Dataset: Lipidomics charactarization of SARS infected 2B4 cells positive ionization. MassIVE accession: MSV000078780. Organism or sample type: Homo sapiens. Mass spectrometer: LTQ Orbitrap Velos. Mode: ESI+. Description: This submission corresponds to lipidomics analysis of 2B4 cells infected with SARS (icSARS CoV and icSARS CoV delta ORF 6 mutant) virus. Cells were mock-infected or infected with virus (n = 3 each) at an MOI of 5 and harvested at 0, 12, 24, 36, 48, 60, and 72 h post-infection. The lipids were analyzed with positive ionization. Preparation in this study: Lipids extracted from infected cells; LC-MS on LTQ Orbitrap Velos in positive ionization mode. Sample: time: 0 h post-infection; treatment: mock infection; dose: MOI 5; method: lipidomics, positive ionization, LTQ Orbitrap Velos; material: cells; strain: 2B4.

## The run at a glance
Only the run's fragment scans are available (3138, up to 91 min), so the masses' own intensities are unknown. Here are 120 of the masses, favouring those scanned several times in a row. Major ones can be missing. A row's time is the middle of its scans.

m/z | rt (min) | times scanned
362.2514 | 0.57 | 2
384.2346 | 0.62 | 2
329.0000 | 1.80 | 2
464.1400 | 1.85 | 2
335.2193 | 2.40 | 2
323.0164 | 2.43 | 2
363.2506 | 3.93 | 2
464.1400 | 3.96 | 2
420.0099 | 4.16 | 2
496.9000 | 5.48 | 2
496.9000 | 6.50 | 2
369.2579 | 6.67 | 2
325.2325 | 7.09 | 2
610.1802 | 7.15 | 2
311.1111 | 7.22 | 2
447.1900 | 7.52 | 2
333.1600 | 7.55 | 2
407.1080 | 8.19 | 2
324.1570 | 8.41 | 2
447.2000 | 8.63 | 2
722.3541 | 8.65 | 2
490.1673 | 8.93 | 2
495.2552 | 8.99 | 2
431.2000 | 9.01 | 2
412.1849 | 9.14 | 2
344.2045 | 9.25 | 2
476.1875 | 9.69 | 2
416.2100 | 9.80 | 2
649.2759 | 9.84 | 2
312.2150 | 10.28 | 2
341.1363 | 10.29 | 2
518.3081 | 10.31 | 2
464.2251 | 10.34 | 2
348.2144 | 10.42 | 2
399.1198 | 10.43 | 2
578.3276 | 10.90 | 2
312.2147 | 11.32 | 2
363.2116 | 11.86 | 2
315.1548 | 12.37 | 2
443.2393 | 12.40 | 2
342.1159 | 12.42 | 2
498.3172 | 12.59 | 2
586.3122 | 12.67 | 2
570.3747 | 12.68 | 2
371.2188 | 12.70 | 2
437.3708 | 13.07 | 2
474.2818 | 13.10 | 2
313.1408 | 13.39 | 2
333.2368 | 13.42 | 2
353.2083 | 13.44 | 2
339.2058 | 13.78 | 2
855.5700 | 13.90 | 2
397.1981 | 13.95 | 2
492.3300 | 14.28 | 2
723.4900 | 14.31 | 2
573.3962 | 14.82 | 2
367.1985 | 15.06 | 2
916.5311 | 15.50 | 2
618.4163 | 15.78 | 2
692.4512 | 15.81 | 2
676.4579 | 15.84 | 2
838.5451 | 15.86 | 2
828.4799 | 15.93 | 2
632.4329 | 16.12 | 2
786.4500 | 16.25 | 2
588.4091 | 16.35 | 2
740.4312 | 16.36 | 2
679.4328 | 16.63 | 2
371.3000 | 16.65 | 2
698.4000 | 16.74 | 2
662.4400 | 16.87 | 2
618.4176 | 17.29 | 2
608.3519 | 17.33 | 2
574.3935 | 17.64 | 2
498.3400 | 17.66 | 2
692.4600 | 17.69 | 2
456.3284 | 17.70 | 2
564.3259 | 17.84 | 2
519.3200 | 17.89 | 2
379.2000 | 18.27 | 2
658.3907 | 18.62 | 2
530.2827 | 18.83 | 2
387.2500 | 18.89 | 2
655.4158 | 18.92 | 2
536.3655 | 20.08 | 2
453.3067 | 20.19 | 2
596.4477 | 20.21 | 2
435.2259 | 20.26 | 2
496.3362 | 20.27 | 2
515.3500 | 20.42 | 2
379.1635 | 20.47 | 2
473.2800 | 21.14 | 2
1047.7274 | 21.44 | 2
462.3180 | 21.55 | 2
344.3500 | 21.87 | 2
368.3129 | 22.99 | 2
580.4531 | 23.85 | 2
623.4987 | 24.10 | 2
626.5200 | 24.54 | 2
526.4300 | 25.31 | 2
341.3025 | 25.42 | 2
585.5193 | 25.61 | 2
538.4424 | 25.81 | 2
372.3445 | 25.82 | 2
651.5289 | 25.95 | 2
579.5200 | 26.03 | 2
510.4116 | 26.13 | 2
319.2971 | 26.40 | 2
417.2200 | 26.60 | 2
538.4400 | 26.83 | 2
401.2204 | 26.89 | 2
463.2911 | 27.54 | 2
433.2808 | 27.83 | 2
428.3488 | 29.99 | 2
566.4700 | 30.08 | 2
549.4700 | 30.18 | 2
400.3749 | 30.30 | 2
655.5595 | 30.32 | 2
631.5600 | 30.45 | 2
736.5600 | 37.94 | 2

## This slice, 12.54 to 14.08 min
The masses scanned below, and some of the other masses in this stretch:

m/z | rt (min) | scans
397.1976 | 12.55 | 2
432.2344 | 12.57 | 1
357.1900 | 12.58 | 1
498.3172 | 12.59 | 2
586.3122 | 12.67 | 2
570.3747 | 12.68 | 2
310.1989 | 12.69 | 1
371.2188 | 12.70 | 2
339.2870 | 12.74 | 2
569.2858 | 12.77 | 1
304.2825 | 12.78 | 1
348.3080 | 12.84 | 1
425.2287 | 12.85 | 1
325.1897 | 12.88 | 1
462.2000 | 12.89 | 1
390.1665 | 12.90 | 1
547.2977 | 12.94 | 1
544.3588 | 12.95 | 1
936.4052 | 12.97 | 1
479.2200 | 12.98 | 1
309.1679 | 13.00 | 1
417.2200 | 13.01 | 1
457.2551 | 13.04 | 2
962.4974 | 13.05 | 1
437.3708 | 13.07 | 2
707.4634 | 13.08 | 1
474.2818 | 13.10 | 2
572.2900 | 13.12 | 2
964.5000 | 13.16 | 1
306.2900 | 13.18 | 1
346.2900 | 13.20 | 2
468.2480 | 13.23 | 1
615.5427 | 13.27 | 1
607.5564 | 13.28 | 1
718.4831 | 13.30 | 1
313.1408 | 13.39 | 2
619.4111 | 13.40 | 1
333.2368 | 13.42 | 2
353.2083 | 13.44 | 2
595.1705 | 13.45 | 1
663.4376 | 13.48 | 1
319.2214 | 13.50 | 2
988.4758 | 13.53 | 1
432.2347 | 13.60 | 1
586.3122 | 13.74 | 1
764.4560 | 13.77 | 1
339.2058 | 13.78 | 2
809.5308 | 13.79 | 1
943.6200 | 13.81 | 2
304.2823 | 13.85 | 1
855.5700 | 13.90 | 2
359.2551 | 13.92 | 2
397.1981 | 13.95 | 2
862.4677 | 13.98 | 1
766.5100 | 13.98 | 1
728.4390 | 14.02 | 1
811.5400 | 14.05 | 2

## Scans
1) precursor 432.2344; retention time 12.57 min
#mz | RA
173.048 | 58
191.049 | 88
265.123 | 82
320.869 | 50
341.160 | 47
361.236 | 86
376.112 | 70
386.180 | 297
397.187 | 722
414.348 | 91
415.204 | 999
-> Ion formula probably C24H34NO6+. This scan alone may not settle the call.

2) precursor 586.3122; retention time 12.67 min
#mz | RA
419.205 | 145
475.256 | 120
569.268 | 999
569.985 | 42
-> Composition C36H44NO6+; not identified further. This scan alone may not settle the call. Some main peaks are unassigned, so the spectrum may be mixed.

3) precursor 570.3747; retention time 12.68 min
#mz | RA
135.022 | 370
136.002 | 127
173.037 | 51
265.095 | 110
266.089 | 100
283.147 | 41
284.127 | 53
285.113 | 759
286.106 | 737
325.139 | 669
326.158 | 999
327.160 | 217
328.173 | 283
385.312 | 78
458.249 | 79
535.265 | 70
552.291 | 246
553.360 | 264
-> Ion formula probably C34H52NO6+. This ion alone may not settle the call.
Assigned peaks: 458.249 C26H36NO6+; 328.173 C16H26NO6+; 326.158 C16H24NO6+; 286.106 C16H16NO4+; 285.113 C20H15NO+•; 284.127 C17H18NO3+; 283.147 C22H19+

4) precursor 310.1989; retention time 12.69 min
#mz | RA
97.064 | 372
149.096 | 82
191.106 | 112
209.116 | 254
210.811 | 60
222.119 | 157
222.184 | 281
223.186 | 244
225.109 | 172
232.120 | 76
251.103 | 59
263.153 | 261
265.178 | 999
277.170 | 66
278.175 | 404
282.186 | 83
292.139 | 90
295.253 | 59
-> Composition C17H28NO4+; not identified further.
Assigned peaks: 265.178 C16H25O3+ (CH3NO lost); 222.184 C14H24NO+ (C3H4O3 lost); 209.116 C12H17O3+; 191.106 C12H15O2+; 149.096 C10H13O+; 97.064 C6H9O+

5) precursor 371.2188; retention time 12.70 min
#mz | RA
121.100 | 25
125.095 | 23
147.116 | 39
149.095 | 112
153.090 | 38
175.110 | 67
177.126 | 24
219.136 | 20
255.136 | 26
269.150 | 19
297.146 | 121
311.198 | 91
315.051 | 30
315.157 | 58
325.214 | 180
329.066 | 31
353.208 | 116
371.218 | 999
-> Composition C23H31O4+; not identified further.
Assigned peaks: 371.218 C23H31O4+ precursor; 353.208 C23H29O3+ (H2O lost); 325.214 C22H29O2+ (CH2O2 lost); 315.157 C19H23O4+ (C4H8 lost); 311.198 C21H27O2+ (C2H4O2 lost); 297.146 C19H21O3+ (C4H10O lost); 269.150 C18H21O2+; 255.136 C17H19O2+; 219.136 C14H19O2+; 177.126 C12H17O+; 175.110 C12H15O+; 153.090 C9H13O2+; 149.095 C10H13O+; 147.116 C11H15+; 125.095 C8H13O+; 121.100 C9H13+

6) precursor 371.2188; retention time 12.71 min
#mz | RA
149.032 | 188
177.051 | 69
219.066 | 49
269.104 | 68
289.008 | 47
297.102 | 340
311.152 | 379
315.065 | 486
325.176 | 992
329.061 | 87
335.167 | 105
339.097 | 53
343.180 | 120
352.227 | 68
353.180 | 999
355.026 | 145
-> Ion formula probably C23H31O4+. Some main peaks are unassigned, so the spectrum may be mixed.

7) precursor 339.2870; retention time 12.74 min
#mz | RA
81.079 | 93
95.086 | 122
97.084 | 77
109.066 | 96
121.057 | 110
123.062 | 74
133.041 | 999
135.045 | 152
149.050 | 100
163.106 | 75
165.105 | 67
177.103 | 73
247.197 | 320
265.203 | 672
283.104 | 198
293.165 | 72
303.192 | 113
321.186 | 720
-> Composition C21H39O3+; not identified further. This scan alone may not settle the call. Some main peaks are unassigned, so the spectrum may be mixed.

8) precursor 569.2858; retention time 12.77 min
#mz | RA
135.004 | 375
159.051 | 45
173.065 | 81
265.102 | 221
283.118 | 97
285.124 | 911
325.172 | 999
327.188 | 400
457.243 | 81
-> Ion formula probably C36H41O6+. This scan alone may not settle the call. Some main peaks are unassigned, so the spectrum may be mixed.

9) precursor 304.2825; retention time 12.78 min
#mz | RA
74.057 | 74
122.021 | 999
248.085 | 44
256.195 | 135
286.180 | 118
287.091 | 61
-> Composition C17H38NO3+; not identified further. This scan alone may not settle the call. Some main peaks are unassigned, so the spectrum may be mixed.

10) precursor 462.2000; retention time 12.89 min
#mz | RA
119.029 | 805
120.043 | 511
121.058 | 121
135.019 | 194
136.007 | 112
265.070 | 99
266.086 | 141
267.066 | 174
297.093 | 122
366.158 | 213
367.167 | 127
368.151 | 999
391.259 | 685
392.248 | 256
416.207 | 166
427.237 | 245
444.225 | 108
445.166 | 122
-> Ion formula probably C26H28N3O5+. This scan alone may not settle the call.

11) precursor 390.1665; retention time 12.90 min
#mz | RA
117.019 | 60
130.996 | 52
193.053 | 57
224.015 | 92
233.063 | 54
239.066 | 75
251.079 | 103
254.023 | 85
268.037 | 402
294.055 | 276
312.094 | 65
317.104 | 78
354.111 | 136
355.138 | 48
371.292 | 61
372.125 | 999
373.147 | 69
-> Ion formula probably C24H24NO4+. This scan alone may not settle the call. Some main peaks are unassigned, so the spectrum may be mixed.

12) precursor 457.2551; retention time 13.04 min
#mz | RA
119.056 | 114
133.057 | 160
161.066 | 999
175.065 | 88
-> Ion formula probably C27H37O6+. This scan alone may not settle the call. Some main peaks are unassigned, so the spectrum may be mixed.

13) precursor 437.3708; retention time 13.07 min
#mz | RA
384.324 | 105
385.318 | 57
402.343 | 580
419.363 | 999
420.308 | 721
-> Ion formula probably C26H49N2O3+. This scan alone may not settle the call. Some main peaks are unassigned, so the spectrum may be mixed.

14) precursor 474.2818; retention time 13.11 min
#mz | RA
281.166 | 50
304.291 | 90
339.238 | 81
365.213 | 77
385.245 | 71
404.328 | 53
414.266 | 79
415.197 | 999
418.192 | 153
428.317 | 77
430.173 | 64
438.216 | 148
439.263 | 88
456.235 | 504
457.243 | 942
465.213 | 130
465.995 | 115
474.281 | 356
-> Ion formula probably C27H40NO6+. This scan alone may not settle the call.

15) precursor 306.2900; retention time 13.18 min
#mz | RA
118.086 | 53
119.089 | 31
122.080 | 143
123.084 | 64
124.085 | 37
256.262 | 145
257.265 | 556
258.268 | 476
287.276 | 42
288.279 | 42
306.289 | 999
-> Unassigned.

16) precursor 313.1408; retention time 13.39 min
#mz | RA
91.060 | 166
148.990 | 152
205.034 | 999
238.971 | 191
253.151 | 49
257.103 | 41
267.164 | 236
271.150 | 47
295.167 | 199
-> Composition C19H21O4+; not identified further. This scan alone may not settle the call. Some main peaks are unassigned, so the spectrum may be mixed.

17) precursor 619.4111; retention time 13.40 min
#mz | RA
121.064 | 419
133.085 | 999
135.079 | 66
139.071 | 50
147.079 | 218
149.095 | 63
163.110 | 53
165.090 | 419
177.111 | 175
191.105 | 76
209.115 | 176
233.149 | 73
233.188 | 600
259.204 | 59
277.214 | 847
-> Tentative formulas, best first: C31H59N2O10+ 0.33.

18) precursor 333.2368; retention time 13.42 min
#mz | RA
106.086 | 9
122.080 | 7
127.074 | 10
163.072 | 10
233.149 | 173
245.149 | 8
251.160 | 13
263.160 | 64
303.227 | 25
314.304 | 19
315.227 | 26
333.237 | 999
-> Losses from the precursor: H2O to 315.227, CH2O to 303.227. Low-mass fragments fit 127.074 C7H11O2+, 106.086 C4H12NO2+. Tentative formulas, best first: C19H34NaO3+ 0.11.

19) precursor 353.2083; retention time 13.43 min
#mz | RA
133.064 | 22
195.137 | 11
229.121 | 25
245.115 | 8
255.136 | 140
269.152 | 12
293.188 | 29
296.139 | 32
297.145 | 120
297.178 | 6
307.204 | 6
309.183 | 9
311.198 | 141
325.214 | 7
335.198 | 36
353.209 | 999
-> Composition C23H29O3+; not identified further.
Assigned peaks: 353.209 C23H29O3+ precursor; 335.198 C23H27O2+ (H2O lost); 325.214 C22H29O2+ (CO lost); 311.198 C21H27O2+ (C2H2O lost); 309.183 C21H25O2+ (C2H4O lost); 307.204 C22H27O+ (CH2O2 lost); 297.145 C19H21O3+ (C4H8 lost); 296.139 C19H20O3+•; 293.188 C21H25O+ (C2H4O2 lost); 269.152 C18H21O2+ (C5H8O lost); 255.136 C17H19O2+ (C6H10O lost); 245.115 C15H17O3+; 229.121 C15H17O2+; 195.137 C12H19O2+; 133.064 C9H9O+

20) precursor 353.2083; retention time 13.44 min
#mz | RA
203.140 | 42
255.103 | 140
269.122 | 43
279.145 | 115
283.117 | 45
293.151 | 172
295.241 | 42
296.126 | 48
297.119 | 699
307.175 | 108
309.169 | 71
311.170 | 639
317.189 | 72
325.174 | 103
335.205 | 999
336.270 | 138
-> Ion formula probably C23H29O3+. This scan alone may not settle the call. Some main peaks are unassigned, so the spectrum may be mixed.

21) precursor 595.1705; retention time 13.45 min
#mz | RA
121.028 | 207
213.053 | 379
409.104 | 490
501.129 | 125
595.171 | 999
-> Ion formula probably C38H27O7+.
Assigned peaks: 595.171 C38H27O7+ precursor; 501.129 C32H21O6+ (C6H6O lost); 409.104 C26H17O5+; 213.053 C13H9O3+; 121.028 C7H5O2+

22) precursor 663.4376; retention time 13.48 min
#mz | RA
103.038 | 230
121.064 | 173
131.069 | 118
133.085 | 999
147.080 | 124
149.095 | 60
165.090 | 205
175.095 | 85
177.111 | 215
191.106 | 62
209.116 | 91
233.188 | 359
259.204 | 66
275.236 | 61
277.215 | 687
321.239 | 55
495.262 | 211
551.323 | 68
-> Low-mass fragments fit 149.095 C10H13O+, 133.085 C6H13O3+, 121.064 C8H9O+, 103.038 C4H7O3+. Possible markers: 133.085 (polyethylene glycol unit). Tentative formulas, best first: C33H63N2O11+ 0.16.

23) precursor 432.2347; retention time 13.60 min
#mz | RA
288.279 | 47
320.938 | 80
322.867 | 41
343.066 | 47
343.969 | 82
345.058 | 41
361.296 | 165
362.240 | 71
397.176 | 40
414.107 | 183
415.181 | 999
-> Ion formula probably C24H34NO6+. This scan alone may not settle the call. Some main peaks are unassigned, so the spectrum may be mixed.

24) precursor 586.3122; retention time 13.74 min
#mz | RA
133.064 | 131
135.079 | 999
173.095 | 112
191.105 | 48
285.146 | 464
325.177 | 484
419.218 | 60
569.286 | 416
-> [M+NH4]+ of C36H40O6; a weak lead is CC(C)(c1ccc(O)cc1)c1ccc(OCC(O)COc2ccc(C(C)(C)c3ccc(OCC4CO4)cc3)cc2)cc1 or something close to it. Likely class: Benzene and substituted derivatives.
Assigned peaks: 569.286 C36H41O6+ (NH3 lost); 419.218 C27H31O4+; 325.177 C21H25O3+; 285.146 C18H21O3+; 191.105 C12H15O2+; 173.095 C12H13O+; 135.079 C9H11O+; 133.064 C9H9O+
Candidates for C36H40O6 [M+NH4]+, with the chance of each: CC(C)(c1ccc(O)cc1)c1ccc(OCC(O)COc2ccc(C(C)(C)c3ccc(OCC4CO4)cc3)cc2)cc1, p=22%; CC1(C)c2ccc(cc2)OCC(O)COc2ccc(cc2)C(C)(C)c2ccc(cc2)OCC(O)COc2ccc1cc2, p=22%; something else, p=56%

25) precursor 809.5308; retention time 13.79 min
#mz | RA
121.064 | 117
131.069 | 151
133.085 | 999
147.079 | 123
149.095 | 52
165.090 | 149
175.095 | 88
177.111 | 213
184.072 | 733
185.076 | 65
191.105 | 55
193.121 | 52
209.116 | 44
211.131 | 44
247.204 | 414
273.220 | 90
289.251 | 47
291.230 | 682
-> Low-mass fragments fit 149.095 C10H13O+, 133.085 C6H13O3+, 131.069 C6H11O3+, 121.064 C8H9O+. Possible markers: 133.085 (polyethylene glycol unit).

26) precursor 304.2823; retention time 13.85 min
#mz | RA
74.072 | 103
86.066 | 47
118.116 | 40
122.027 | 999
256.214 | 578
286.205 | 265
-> Ion formula probably C17H38NO3+. This scan alone may not settle the call. Some main peaks are unassigned, so the spectrum may be mixed.

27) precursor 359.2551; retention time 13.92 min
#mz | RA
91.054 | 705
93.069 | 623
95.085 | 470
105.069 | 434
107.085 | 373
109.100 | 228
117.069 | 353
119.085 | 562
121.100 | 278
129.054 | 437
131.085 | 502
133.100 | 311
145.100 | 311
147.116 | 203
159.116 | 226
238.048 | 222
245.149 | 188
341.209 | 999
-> Composition C23H35O3+; not identified further.
Assigned peaks: 159.116 C12H15+; 147.116 C11H15+; 145.100 C11H13+; 133.100 C10H13+; 131.085 C10H11+; 129.054 C6H9O3+; 121.100 C9H13+; 119.085 C9H11+; 117.069 C9H9+; 109.100 C8H13+; 107.085 C8H11+; 105.069 C8H9+; 95.085 C7H11+; 93.069 C7H9+; 91.054 C7H7+

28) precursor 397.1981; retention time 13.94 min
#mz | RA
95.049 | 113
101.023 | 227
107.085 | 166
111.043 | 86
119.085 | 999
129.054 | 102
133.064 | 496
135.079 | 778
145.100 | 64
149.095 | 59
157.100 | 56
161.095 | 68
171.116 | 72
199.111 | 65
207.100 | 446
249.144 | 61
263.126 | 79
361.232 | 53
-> C24H29O5+; most likely C24H28O5 as [M+H]+. No structure assigned.
Assigned peaks: 263.126 C15H19O4+; 207.100 C12H15O3+; 199.111 C14H15O+; 171.116 C13H15+; 161.095 C11H13O+; 157.100 C12H13+; 149.095 C10H13O+; 145.100 C11H13+; 135.079 C9H11O+; 133.064 C9H9O+; 129.054 C6H9O3+; 119.085 C9H11+; 111.043 C6H7O2+; 107.085 C8H11+; 101.023 C4H5O3+; 95.049 C6H7O+

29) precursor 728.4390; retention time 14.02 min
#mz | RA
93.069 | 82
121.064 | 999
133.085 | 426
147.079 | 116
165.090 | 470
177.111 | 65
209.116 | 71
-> Tentatively OCCOCCOCCOCCOCCOCCOCCOCCOCCOCCOCCOCCOCCOCCOc1ccccc1 (C34H62O15, [M+NH4]+).
Assigned peaks: 209.116 C12H17O3+; 177.111 C8H17O4+; 165.090 C10H13O2+; 147.079 C10H11O+; 133.085 C6H13O3+; 121.064 C8H9O+; 93.069 C7H9+
Candidates for C34H62O15 [M+NH4]+, with the chance of each: OCCOCCOCCOCCOCCOCCOCCOCCOCCOCCOCCOCCOCCOCCOc1ccccc1, p=53%; something else, p=47%

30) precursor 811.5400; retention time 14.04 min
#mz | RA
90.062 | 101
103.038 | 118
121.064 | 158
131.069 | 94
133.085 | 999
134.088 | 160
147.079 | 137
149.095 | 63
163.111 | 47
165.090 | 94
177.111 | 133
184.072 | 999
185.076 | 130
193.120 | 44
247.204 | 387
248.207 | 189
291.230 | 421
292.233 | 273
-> Low-mass fragments fit 133.085 C6H13O3+, 121.064 C8H9O+, 103.038 C4H7O3+. Possible markers: 133.085 (polyethylene glycol unit).

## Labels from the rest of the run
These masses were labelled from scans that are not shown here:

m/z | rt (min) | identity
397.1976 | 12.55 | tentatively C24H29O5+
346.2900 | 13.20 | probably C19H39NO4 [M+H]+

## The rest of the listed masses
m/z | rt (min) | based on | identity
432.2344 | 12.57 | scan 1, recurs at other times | tentatively C24H34NO6+ (perhaps background, or a peak's tail)
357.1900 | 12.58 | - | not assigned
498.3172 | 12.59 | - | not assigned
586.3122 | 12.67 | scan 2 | probably C36H44NO6+ (the spectrum may be mixed)
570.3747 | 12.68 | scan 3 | tentatively C34H52NO6+
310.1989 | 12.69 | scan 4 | C17H28NO4+
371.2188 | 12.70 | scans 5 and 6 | C23H31O4+
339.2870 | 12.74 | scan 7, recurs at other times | probably C21H39O3+ (the spectrum may be mixed) (perhaps background, or a peak's tail)
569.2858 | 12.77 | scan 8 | tentatively C36H41O6+ (the spectrum may be mixed)
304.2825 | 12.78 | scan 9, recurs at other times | probably C17H38NO3+ (the spectrum may be mixed) (perhaps background, or a peak's tail)
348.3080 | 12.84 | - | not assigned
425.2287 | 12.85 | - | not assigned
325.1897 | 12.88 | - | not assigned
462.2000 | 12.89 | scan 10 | tentatively C26H28N3O5+
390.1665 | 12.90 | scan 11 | tentatively C24H24NO4+ (the spectrum may be mixed)
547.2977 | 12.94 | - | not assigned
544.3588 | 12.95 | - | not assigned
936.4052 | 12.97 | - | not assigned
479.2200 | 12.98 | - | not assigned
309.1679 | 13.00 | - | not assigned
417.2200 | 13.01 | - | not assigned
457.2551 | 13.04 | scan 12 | tentatively C27H37O6+ (the spectrum may be mixed)
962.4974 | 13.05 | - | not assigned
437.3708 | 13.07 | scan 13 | tentatively C26H49N2O3+ (the spectrum may be mixed)
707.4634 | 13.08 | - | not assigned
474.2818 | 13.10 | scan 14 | tentatively C27H40NO6+
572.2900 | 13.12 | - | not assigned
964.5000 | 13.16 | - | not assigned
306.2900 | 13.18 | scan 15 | not assigned
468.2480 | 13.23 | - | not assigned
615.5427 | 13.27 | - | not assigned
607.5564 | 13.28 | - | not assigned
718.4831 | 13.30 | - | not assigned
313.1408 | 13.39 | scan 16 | probably C19H21O4+ (the spectrum may be mixed)
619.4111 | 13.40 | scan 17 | not assigned
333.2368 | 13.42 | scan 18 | not assigned
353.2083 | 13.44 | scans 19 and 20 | C23H29O3+
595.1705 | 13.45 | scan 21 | tentatively C38H27O7+
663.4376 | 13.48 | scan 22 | not assigned
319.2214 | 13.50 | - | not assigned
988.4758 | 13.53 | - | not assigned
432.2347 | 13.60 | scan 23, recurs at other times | tentatively C24H34NO6+ (the spectrum may be mixed) (perhaps background, or a peak's tail)
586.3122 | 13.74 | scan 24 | tentatively CC(C)(c1ccc(O)cc1)c1ccc(OCC(O)COc2ccc(C(C)(C)c3ccc(OCC4CO4)cc3)cc2)cc1 or an isomer, C36H40O6 [M+NH4]+, usually a lab contaminant
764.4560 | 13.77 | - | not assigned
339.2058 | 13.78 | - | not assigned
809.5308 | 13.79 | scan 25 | not assigned
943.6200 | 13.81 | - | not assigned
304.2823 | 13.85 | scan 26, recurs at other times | tentatively C17H38NO3+ (the spectrum may be mixed) (perhaps background, or a peak's tail)
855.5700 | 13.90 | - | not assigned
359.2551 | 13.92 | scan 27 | C23H35O3+
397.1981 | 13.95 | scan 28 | probably C24H28O5 [M+H]+
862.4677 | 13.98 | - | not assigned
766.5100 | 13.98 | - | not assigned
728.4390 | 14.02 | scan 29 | tentatively OCCOCCOCCOCCOCCOCCOCCOCCOCCOCCOCCOCCOCCOCCOc1ccccc1, C34H62O15 [M+NH4]+, usually a lab contaminant
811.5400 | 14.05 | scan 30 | not assigned